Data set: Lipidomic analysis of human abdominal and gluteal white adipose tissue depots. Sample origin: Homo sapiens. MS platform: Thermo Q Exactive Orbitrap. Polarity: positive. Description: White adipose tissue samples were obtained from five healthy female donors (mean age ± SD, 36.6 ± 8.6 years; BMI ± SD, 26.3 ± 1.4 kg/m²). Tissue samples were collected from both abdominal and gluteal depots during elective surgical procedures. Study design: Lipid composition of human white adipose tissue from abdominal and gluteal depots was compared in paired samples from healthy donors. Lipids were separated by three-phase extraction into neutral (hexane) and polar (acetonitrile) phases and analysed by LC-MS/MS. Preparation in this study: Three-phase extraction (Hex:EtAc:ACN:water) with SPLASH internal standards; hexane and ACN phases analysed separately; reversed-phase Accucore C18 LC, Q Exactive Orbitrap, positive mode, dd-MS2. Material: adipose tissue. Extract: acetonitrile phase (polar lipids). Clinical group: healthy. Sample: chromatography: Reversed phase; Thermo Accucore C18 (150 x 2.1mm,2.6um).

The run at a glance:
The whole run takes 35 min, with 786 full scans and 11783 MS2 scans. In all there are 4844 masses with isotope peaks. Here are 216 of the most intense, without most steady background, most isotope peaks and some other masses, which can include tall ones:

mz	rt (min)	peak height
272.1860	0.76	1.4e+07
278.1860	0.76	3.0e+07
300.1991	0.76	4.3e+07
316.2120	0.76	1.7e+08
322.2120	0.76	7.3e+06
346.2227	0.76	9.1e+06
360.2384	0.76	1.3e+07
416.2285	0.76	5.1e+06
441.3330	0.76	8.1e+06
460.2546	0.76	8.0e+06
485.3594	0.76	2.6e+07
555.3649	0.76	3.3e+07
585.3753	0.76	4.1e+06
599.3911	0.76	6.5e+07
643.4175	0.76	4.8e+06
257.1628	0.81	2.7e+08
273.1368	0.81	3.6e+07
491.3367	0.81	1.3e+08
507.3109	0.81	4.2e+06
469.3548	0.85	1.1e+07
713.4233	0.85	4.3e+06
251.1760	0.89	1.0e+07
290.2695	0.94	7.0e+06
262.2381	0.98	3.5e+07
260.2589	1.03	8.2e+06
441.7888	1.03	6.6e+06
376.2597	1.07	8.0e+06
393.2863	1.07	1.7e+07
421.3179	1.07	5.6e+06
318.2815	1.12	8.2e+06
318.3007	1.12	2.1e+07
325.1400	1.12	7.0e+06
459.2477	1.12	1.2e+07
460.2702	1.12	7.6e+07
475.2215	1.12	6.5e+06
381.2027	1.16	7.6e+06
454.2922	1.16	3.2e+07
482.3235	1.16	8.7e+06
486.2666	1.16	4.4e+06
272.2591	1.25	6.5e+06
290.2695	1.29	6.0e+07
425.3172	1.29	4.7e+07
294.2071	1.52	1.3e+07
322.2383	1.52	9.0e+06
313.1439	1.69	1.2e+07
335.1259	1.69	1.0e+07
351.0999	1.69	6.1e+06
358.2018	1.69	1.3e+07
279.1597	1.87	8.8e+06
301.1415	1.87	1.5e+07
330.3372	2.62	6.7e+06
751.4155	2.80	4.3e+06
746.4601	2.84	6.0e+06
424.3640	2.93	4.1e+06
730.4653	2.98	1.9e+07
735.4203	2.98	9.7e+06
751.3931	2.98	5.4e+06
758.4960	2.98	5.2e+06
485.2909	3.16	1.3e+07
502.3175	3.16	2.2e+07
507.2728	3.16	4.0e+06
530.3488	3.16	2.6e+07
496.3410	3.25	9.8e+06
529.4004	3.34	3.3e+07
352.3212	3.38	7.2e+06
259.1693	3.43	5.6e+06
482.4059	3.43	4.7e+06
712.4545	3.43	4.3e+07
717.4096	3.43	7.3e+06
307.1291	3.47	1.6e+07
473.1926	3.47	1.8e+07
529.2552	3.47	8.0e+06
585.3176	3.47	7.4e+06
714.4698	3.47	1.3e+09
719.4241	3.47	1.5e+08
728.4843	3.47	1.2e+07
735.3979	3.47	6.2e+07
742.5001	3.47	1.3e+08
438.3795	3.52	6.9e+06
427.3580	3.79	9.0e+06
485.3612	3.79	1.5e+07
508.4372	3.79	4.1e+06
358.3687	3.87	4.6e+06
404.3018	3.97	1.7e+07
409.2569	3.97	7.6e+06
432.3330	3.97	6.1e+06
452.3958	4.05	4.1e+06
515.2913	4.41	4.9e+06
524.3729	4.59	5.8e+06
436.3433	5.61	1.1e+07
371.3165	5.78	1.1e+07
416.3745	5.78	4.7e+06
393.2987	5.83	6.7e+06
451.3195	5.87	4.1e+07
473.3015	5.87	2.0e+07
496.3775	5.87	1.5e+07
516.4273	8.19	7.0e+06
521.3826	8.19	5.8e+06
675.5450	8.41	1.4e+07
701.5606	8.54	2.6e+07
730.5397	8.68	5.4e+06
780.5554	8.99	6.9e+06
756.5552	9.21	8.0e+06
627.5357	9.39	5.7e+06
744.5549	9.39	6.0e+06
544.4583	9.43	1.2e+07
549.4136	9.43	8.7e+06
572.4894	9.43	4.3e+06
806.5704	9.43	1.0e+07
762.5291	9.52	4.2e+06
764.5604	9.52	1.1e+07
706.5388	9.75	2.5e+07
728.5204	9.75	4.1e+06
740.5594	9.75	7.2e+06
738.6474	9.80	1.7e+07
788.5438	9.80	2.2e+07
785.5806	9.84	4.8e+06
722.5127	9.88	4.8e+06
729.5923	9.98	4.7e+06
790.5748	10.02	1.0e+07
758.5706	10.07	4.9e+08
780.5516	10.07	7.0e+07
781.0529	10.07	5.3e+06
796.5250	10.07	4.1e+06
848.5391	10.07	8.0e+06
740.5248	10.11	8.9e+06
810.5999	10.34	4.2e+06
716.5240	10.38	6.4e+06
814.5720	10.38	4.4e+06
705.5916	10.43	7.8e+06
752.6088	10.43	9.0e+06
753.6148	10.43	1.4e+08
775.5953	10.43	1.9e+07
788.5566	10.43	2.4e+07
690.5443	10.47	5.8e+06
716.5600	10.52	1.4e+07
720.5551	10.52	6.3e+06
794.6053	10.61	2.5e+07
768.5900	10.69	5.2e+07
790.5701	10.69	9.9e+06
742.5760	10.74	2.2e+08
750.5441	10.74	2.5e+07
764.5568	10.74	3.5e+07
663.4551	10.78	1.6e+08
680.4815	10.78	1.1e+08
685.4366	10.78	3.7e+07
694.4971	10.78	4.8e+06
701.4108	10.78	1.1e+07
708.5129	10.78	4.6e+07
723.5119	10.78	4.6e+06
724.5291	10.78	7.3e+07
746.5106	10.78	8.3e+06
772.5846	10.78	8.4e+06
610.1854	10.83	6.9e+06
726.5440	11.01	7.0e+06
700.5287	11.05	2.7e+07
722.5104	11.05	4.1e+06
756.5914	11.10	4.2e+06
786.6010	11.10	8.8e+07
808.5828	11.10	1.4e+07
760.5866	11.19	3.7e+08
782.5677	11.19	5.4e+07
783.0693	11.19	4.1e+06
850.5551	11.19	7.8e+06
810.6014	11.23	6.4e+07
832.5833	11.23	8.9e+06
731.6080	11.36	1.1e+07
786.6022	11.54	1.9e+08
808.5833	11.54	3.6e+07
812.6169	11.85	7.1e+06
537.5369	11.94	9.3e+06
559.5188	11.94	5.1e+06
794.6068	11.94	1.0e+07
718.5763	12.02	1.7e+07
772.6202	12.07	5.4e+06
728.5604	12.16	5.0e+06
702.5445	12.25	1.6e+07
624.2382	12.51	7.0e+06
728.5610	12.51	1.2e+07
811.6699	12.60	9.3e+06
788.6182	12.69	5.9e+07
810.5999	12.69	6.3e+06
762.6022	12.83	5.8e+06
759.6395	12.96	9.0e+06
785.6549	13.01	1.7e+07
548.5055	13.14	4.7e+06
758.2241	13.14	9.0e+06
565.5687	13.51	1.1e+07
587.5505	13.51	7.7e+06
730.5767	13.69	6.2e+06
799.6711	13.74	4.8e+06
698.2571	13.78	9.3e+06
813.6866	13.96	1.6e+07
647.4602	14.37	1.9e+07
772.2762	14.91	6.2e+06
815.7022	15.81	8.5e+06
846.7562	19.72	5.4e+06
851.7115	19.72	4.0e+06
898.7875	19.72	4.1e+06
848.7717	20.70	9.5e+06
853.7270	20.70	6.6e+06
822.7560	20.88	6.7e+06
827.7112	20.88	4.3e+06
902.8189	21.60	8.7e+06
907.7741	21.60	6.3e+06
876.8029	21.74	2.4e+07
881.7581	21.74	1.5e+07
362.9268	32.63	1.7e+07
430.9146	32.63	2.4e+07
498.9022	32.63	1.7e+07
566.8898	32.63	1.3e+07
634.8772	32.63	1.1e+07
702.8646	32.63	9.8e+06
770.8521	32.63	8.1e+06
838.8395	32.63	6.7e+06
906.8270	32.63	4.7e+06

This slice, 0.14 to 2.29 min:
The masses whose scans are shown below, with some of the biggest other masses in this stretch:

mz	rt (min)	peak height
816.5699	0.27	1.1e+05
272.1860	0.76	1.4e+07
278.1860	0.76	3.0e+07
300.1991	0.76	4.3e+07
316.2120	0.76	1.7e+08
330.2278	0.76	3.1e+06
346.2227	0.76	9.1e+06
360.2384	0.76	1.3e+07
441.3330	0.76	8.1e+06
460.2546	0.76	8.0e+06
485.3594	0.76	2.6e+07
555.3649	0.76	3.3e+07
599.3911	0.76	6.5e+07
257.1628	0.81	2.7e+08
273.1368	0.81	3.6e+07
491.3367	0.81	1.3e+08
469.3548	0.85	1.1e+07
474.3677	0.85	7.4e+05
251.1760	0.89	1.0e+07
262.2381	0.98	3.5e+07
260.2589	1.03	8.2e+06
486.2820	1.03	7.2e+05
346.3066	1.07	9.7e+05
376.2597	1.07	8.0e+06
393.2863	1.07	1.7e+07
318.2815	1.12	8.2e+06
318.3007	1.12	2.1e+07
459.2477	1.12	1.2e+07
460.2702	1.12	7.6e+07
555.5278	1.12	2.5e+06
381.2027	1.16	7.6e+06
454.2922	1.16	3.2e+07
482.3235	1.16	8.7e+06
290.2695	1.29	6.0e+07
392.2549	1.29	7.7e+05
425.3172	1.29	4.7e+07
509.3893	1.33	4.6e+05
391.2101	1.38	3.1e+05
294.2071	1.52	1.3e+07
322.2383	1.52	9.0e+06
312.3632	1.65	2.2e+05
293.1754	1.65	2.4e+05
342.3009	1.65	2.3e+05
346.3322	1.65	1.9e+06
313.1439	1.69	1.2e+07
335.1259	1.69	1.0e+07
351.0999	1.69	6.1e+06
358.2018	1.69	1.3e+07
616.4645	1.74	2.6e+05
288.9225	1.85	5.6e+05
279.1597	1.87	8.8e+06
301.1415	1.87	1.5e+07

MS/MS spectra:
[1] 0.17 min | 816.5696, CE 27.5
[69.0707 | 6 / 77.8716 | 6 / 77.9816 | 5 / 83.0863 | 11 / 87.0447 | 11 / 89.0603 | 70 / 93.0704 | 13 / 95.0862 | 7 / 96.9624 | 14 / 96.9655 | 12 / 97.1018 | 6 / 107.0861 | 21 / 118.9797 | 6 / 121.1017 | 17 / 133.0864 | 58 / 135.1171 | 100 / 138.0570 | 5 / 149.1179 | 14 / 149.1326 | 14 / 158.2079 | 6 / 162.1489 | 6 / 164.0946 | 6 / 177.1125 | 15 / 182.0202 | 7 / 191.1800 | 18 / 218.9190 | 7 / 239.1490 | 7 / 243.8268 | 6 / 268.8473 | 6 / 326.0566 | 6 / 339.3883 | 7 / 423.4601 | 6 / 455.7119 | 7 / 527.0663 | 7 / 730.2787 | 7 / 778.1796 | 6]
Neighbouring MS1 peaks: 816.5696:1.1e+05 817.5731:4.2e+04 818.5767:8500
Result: Best ion formula, uncertain: C40H82NO15+. This spectrum alone may not be enough to confirm it.
Ranked candidates for C40H78O15 [M+NH4]+:
  31% CCCCCCCC(=O)OCCOCCOCCOCCOCCOCCOCCOCCOCCOCCOCCOCCOC(=O)CCCCCCC
  8% CCCCCCCCCC(=O)OCCOCCOCCOCCOCCOCCOCCOCCOCCOCCOCCOCCOC(=O)CCCCC
  8% CCCCC(CC)C(=O)OCCOCCOCCOCCOCCOCCOCCOCCOCCOCCOCCOCCOC(=O)C(CC)CCCC
  6% CCCCCCCC(=O)OCCOCCOCCOCCOCCOCCOCCOCCOCCOCCOCCOCCOC(=O)C(CC)CCCC
  47% other
Annotated peaks:
  m/z 239.1490 C10H23O6+
  m/z 191.1800 C14H23+
  m/z 177.1125 C8H17O4+
  m/z 162.1489 C8H20NO2+
  m/z 149.1326 C11H17+
  m/z 149.1179 C7H17O3+
  m/z 135.1171 C10H15+
  m/z 133.0864 C6H13O3+
  m/z 121.1017 C9H13+
  m/z 107.0861 C8H11+
  m/z 97.1018 C7H13+
  m/z 95.0862 C7H11+
  m/z 93.0704 C7H9+
  m/z 89.0603 C4H9O2+
  m/z 87.0447 C4H7O2+
  m/z 83.0863 C6H11+
  m/z 69.0707 C5H9+

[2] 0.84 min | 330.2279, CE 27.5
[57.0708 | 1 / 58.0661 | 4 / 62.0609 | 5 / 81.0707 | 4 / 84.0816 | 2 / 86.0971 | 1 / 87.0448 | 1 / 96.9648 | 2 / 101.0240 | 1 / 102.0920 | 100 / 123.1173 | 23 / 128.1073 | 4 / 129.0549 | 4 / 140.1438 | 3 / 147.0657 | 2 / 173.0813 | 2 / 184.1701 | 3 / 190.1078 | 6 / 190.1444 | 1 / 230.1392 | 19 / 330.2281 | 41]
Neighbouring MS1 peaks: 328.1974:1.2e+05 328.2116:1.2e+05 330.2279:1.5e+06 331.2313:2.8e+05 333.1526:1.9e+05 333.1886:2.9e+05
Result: Ion C17H32NO5+, likely [M+H]+ of C17H31NO5; structure open.
Ranked candidates for C17H31NO5 [M+H]+:
  20% CCOC(=O)CCC(=O)OC1CC(C)(C)N(CCO)C(C)(C)C1 (in silico)
  3% CCOC(=O)CCC(=O)OC(C)N1C(C)(C)CC(O)CC1(C)C
  77% other
Annotated peaks:
  m/z 330.2281 C17H32NO5+ (precursor)
  m/z 230.1392 C11H20NO4+
  m/z 190.1078 C8H16NO4+
  m/z 129.0549 C6H9O3+
  m/z 123.1173 C9H15+
  m/z 102.0920 C5H12NO+
  m/z 62.0609 C2H8NO+

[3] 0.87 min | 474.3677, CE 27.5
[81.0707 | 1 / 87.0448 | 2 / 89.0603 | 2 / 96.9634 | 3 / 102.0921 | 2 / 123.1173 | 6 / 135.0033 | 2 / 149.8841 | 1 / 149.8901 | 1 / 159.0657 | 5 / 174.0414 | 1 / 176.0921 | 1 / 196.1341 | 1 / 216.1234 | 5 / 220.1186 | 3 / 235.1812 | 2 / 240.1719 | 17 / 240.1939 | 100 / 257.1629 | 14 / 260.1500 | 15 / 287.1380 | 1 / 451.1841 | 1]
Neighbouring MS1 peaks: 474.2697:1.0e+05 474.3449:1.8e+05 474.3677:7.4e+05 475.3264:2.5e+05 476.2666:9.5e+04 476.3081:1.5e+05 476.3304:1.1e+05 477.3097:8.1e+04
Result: Small ions: 159.0657 C7H11O4+, 123.1173 C9H15+.

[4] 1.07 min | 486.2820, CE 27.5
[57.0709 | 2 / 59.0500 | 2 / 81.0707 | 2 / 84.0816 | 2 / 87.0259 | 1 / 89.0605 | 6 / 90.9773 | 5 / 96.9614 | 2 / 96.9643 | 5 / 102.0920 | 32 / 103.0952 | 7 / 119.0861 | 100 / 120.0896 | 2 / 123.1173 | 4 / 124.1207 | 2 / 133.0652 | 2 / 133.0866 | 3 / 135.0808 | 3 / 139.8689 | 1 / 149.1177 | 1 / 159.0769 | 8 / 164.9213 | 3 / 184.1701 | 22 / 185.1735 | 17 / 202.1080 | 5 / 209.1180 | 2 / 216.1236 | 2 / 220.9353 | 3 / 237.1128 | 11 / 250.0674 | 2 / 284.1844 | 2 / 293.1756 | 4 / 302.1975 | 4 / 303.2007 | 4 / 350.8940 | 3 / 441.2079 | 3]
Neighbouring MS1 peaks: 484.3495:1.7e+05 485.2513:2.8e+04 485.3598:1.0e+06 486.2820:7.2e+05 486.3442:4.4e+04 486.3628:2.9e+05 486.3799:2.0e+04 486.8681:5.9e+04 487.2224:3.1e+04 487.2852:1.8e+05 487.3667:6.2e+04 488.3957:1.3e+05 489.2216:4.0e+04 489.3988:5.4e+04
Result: Small ions: 159.0769 C6H11N2O3+, 119.0861 C9H11+, 102.0920 C5H12NO+, 89.0605 C4H9O2+.

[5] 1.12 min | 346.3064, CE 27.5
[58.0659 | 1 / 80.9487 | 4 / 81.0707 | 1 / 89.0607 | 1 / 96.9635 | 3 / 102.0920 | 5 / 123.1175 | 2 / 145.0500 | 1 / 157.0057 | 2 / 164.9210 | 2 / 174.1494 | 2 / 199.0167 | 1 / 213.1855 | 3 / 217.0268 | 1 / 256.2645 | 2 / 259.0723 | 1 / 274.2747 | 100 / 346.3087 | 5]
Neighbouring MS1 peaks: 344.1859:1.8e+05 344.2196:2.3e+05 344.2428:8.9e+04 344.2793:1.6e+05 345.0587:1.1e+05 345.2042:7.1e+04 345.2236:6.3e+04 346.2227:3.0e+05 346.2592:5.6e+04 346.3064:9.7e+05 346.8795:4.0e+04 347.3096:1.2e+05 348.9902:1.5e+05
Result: Formula candidates: C18H40N3O3+, score 0.20. Small ions: 102.0920 C5H12NO+.

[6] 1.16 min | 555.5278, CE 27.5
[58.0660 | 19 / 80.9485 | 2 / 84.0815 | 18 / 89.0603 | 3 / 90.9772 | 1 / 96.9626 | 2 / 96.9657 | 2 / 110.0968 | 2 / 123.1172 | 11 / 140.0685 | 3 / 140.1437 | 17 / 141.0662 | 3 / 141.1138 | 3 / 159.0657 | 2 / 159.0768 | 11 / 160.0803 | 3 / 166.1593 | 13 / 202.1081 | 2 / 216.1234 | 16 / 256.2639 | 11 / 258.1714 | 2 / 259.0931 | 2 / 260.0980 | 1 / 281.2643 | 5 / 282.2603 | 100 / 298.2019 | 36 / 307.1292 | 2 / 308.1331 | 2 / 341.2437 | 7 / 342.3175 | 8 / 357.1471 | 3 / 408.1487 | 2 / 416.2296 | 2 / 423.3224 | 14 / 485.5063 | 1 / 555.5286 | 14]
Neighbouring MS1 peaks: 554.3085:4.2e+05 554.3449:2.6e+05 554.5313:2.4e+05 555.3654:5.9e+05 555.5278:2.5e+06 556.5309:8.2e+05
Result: Small ions: 166.1593 C11H20N+, 159.0768 C6H11N2O3+, 140.1437 C9H18N+, 123.1172 C9H15+, 84.0815 C5H10N+. Often a marker: 84.0815 (lysine or pipecolate immonium); isomers are possible.

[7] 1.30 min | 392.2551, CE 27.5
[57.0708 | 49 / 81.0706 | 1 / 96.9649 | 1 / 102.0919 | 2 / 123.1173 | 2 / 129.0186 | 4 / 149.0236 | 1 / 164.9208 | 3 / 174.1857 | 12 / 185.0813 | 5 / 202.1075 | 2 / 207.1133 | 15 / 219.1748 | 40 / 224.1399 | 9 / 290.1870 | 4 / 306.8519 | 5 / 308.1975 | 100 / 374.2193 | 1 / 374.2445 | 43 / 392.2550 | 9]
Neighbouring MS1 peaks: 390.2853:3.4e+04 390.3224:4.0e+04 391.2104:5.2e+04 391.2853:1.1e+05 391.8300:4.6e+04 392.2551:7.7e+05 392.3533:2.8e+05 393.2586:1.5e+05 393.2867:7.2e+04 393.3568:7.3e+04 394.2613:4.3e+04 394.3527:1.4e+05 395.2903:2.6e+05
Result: Ion C21H34N3O4+, likely [M+H]+ of C21H33N3O4; structure open. This scan alone may not settle the call.
Ranked candidates for C21H33N3O4 [M+H]+:
  12% CC(C)(C)C(=O)Nc1cc(NC(=O)C(C)(C)C)c(O)c(NC(=O)C(C)(C)C)c1 (in silico)
  88% other
Annotated peaks:
  m/z 392.2550 C21H34N3O4+ (precursor)
  m/z 374.2445 C21H32N3O3+
  m/z 308.1975 C16H26N3O3+
  m/z 224.1399 C11H18N3O2+
  m/z 219.1748 C15H23O+
  m/z 207.1133 C11H15N2O2+
  m/z 185.0813 C9H13O4+
  m/z 174.1857 C10H24NO+
  m/z 57.0708 C4H9+

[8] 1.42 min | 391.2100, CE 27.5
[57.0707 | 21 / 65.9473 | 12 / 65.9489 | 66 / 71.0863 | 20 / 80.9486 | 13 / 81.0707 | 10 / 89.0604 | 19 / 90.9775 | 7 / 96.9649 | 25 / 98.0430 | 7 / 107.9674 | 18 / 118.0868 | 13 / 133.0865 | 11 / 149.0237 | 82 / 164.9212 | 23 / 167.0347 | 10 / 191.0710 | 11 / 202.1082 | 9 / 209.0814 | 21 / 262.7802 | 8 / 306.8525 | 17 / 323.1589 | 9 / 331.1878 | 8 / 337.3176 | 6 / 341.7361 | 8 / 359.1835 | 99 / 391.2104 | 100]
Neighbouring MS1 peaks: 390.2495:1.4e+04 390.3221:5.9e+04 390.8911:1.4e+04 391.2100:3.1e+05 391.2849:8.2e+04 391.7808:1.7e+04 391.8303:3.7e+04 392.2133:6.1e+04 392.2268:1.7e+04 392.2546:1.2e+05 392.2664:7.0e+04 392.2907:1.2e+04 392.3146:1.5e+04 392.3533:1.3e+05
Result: Best ion formula, uncertain: C20H32NaO6+.
Annotated peaks:
  m/z 391.2104 C20H32NaO6+ (precursor)
  m/z 359.1835 C19H28NaO5+
  m/z 209.0814 C11H13O4+
  m/z 191.0710 C11H11O3+
  m/z 167.0347 C8H7O4+
  m/z 149.0237 C8H5O3+
  m/z 133.0865 C6H13O3+
  m/z 89.0604 C4H9O2+
  m/z 81.0707 C6H9+
  m/z 71.0863 C5H11+
  m/z 57.0707 C4H9+

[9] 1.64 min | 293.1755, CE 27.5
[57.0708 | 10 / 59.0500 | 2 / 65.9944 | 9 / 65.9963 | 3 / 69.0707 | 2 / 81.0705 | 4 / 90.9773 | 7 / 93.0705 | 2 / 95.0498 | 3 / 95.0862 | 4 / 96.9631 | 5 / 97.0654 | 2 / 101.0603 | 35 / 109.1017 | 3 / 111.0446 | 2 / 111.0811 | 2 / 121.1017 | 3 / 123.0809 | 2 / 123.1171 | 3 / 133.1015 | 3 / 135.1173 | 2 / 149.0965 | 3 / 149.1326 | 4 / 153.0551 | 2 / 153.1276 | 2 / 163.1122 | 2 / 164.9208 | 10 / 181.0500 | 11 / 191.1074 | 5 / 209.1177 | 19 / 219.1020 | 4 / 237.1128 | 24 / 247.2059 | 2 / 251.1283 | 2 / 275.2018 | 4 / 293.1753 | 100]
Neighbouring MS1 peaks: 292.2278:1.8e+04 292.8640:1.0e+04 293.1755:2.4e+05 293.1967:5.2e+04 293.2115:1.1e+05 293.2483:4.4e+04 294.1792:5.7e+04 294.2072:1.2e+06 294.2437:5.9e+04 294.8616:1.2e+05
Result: Ion C17H25O4+, likely [M+H]+ of C17H24O4; structure open.
Annotated peaks:
  m/z 293.1753 C17H25O4+ (precursor)
  m/z 251.1283 C14H19O4+
  m/z 237.1128 C13H17O4+
  m/z 219.1020 C13H15O3+
  m/z 209.1177 C12H17O3+
  m/z 191.1074 C12H15O2+
  m/z 181.0500 C9H9O4+
  m/z 163.1122 C11H15O+
  m/z 153.1276 C10H17O+
  m/z 153.0551 C8H9O3+
  m/z 149.1326 C11H17+
  m/z 149.0965 C10H13O+
  m/z 135.1173 C10H15+
  m/z 133.1015 C10H13+
  m/z 123.1171 C9H15+
  m/z 123.0809 C8H11O+
  m/z 121.1017 C9H13+
  m/z 111.0811 C7H11O+
  m/z 111.0446 C6H7O2+
  m/z 109.1017 C8H13+
  m/z 101.0603 C5H9O2+
  m/z 97.0654 C6H9O+
  m/z 95.0862 C7H11+
  m/z 95.0498 C6H7O+
  m/z 93.0705 C7H9+
  m/z 81.0705 C6H9+
  m/z 69.0707 C5H9+
  m/z 59.0500 C3H7O+
  m/z 57.0708 C4H9+

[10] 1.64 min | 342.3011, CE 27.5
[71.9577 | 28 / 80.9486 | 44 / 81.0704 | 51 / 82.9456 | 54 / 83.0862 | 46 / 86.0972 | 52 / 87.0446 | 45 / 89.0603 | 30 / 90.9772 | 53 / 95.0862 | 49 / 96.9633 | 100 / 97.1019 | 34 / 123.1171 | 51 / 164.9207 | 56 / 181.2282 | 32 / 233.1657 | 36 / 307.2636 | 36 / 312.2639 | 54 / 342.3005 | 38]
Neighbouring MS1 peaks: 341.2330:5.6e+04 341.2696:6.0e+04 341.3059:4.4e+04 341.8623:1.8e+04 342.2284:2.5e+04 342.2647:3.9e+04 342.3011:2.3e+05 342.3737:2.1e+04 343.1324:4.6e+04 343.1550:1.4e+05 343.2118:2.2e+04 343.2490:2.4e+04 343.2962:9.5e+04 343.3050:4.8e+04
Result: Best ion formula, uncertain: C20H40NO3+.

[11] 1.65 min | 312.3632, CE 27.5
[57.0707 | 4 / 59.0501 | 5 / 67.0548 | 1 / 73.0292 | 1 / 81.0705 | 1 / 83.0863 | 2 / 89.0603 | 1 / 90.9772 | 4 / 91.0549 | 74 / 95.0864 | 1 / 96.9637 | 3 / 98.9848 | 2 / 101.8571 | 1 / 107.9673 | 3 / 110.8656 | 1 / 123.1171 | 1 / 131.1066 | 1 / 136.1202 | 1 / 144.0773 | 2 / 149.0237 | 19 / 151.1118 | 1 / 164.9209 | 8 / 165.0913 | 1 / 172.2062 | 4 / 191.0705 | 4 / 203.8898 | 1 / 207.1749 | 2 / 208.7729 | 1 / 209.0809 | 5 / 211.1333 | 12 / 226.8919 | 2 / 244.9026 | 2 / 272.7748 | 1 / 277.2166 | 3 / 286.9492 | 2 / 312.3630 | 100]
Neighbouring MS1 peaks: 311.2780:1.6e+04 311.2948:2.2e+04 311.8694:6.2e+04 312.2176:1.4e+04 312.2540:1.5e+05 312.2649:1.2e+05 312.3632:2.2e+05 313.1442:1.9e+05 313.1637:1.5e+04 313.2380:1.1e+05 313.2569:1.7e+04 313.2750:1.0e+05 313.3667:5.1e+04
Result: Best ion formula, uncertain: C21H46N+. This spectrum alone may not be enough to confirm it. The spectrum may be mixed.

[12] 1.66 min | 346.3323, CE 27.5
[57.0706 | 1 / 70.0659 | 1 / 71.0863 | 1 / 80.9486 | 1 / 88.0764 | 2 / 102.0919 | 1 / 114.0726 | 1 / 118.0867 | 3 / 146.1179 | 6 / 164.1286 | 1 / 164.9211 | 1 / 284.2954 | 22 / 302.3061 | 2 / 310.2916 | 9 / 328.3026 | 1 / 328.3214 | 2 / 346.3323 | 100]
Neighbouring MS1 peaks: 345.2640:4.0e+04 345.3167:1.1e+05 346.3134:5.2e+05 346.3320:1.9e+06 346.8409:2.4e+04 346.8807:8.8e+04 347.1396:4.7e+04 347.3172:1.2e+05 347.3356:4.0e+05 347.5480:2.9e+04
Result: Ion C20H44NO3+, likely [M+H]+ of C20H43NO3; structure open.
Ranked candidates for C20H43NO3 [M+H]+:
  12% CCCCCCCCCCCCCOCCCN(CCO)CCO (in silico)
  9% CC(C)CCCCCCCCCCOCCCN(CCO)CCO
  79% other
Annotated peaks:
  m/z 346.3323 C20H44NO3+ (precursor)
  m/z 328.3214 C20H42NO2+
  m/z 302.3061 C18H40NO2+
  m/z 284.2954 C18H38NO+
  m/z 164.1286 C7H18NO3+
  m/z 146.1179 C7H16NO2+
  m/z 118.0867 C5H12NO2+
  m/z 102.0919 C5H12NO+
  m/z 88.0764 C4H10NO+

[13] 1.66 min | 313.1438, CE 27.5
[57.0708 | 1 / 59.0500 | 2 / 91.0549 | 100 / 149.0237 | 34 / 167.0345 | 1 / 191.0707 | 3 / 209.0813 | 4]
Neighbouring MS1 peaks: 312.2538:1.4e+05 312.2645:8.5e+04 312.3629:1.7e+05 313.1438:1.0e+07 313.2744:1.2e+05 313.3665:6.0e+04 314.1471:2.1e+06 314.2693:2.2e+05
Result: Likely Benzyl butyl phthalate, CCCCOC(=O)c1ccccc1C(=O)OCc1ccccc1 or a close isomer (C19H20O4, [M+H]+).
Annotated peaks:
  m/z 209.0813 C11H13O4+
  m/z 149.0237 C8H5O3+
  m/z 91.0549 C7H7+

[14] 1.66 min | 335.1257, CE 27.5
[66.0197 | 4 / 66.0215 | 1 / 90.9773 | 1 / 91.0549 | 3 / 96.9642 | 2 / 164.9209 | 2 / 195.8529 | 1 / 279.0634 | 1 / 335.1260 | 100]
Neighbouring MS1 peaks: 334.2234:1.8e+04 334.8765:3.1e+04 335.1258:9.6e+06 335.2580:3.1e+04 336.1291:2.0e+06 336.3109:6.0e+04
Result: Appears at about the same time as scan 13, and the two masses fit one molecule, C19H20O4, as [M+H]+ there and [M+Na]+ here. So this ion is probably C19H20NaO4+.

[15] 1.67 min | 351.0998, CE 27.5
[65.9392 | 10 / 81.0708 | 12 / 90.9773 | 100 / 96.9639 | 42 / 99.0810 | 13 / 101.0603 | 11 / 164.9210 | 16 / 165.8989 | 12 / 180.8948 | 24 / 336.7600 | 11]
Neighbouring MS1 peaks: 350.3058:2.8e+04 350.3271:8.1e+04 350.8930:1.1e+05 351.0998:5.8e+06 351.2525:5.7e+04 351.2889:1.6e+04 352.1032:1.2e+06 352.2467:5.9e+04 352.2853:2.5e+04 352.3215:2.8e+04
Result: Appears at about the same time as scan 13, and the two masses fit one molecule, C19H20O4, as [M+H]+ there and [M+K]+ here. The ion is then C19H20KO4+.

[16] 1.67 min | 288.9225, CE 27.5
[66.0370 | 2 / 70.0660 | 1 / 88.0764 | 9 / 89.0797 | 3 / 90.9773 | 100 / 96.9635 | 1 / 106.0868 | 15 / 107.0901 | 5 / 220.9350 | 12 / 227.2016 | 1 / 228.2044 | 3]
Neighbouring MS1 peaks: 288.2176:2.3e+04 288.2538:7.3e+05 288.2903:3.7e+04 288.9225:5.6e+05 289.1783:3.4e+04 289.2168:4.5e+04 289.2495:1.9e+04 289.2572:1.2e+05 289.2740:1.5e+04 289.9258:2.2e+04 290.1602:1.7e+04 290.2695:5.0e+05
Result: Reads as inorganic or metal-containing ion.

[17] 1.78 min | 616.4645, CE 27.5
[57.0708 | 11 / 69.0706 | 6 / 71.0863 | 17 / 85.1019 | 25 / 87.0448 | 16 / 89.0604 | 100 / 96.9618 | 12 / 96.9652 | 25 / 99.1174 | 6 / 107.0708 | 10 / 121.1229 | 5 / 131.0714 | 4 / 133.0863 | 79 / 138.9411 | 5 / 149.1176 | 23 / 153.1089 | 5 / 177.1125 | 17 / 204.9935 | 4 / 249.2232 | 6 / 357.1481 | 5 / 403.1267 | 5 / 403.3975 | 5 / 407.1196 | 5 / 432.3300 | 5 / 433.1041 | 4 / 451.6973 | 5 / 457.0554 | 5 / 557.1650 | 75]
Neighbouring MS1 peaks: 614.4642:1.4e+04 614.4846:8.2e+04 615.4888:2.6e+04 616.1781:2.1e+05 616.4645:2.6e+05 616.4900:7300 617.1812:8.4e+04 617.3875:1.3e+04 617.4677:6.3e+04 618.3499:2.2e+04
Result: [M+NH4]+ of C30H62O11; a weak lead is CCCCCCCCCCOCCOCCOCCOCCOCCOCCOCCOCCOCCOCCO or something close to it.
Ranked candidates for C30H62O11 [M+NH4]+:
  39% CCCCCCCCCCOCCOCCOCCOCCOCCOCCOCCOCCOCCOCCO
  12% CCCCCCCCCCCCOOCCOCCOCCOCCOCCOCCOCCOCCOCCO
  49% other
Annotated peaks:
  m/z 249.2232 C17H29O+
  m/z 177.1125 C8H17O4+
  m/z 149.1176 C7H17O3+
  m/z 133.0863 C6H13O3+
  m/z 131.0714 C6H11O3+
  m/z 107.0708 C4H11O3+
  m/z 99.1174 C7H15+
  m/z 89.0604 C4H9O2+
  m/z 87.0448 C4H7O2+
  m/z 85.1019 C6H13+
  m/z 71.0863 C5H11+
  m/z 69.0706 C5H9+
  m/z 57.0708 C4H9+

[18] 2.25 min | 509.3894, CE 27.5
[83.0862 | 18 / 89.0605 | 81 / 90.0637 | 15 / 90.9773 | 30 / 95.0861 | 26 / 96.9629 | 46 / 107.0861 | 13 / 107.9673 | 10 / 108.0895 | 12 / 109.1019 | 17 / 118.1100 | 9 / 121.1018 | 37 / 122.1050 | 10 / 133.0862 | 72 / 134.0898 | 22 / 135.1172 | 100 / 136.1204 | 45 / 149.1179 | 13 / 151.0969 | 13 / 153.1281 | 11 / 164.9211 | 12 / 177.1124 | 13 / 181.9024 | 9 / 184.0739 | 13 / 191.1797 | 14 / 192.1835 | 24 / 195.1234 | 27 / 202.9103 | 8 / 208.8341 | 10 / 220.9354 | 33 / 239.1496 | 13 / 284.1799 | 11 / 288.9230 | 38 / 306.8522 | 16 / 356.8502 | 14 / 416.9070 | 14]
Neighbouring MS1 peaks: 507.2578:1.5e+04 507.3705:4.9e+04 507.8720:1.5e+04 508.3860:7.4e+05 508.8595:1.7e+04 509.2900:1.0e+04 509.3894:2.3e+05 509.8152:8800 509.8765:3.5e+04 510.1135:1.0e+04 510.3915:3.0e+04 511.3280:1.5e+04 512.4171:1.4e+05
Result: Ion C26H54NO8+, likely [M+NH4]+ of C26H50O8; structure open. The selected precursor is its M+1 isotope peak.

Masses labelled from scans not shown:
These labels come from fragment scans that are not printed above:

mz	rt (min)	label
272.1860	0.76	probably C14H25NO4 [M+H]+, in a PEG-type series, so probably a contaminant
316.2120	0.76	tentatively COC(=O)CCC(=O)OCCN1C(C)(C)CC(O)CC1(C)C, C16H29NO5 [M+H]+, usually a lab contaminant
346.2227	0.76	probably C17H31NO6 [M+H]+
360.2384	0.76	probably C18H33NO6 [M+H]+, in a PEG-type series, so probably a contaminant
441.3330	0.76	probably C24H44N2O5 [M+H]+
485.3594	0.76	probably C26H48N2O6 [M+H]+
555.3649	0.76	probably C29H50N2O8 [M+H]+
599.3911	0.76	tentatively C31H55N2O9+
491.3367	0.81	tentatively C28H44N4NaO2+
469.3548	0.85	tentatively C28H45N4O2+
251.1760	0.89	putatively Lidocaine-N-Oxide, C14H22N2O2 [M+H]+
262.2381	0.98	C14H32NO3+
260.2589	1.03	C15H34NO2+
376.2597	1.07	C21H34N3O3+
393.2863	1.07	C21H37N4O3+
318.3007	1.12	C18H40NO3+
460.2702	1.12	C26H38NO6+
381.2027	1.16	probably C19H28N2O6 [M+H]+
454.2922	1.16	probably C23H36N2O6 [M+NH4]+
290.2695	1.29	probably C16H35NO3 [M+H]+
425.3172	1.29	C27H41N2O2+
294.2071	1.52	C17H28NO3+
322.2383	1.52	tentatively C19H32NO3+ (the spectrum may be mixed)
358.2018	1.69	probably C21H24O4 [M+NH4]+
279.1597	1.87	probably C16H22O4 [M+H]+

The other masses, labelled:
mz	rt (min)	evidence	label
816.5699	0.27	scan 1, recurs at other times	tentatively C40H82NO15+ (perhaps background, or a peak's tail)
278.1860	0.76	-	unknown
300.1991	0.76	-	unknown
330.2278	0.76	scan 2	probably C17H31NO5 [M+H]+
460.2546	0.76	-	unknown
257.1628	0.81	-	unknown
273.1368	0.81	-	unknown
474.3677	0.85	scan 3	unknown
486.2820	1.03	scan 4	unknown
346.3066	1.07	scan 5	unknown
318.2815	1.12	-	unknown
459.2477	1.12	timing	probably [M+Na]+ of the molecule that gives 454.2922 (C23H36N2O6)
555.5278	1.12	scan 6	unknown
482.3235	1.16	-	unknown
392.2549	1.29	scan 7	probably C21H33N3O4 [M+H]+
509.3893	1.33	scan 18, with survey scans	probably an isotope peak of 508.3857
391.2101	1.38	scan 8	tentatively C20H32NaO6+
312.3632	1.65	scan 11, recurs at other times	tentatively C21H46N+ (the spectrum may be mixed) (perhaps background, or a peak's tail)
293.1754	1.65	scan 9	probably C17H24O4 [M+H]+
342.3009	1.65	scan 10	tentatively C20H40NO3+
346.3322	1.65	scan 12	probably C20H43NO3 [M+H]+
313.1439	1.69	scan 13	likely Benzyl butyl phthalate or an isomer, C19H20O4 [M+H]+, usually a lab contaminant
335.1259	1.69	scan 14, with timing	probably [M+Na]+ of the molecule that gives 313.1439 (likely Benzyl butyl phthalate or an isomer), usually a lab contaminant
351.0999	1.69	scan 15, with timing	probably [M+K]+ of the molecule that gives 313.1439 (likely Benzyl butyl phthalate or an isomer), usually a lab contaminant
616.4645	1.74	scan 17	tentatively CCCCCCCCCCOCCOCCOCCOCCOCCOCCOCCOCCOCCOCCO or an isomer, C30H62O11 [M+NH4]+, usually a lab contaminant
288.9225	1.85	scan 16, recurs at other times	probably an inorganic or metal-containing ion (perhaps background, or a peak's tail)
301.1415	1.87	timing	probably [M+Na]+ of the molecule that gives 279.1597 (C16H22O4)

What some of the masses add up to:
- At 1.16 min, 2 masses probably come from one molecule, C23H36N2O6: 454.2922 [M+NH4]+ and 459.2477 [M+Na]+.
- At 1.69 min, 3 masses probably come from one molecule, likely Benzyl butyl phthalate or an isomer (C19H20O4), usually a lab contaminant: 313.1439 [M+H]+, 335.1259 [M+Na]+ and 351.0999 [M+K]+.
- At 1.87 min, 2 masses probably come from one molecule, C16H22O4: 279.1597 [M+H]+ and 301.1415 [M+Na]+.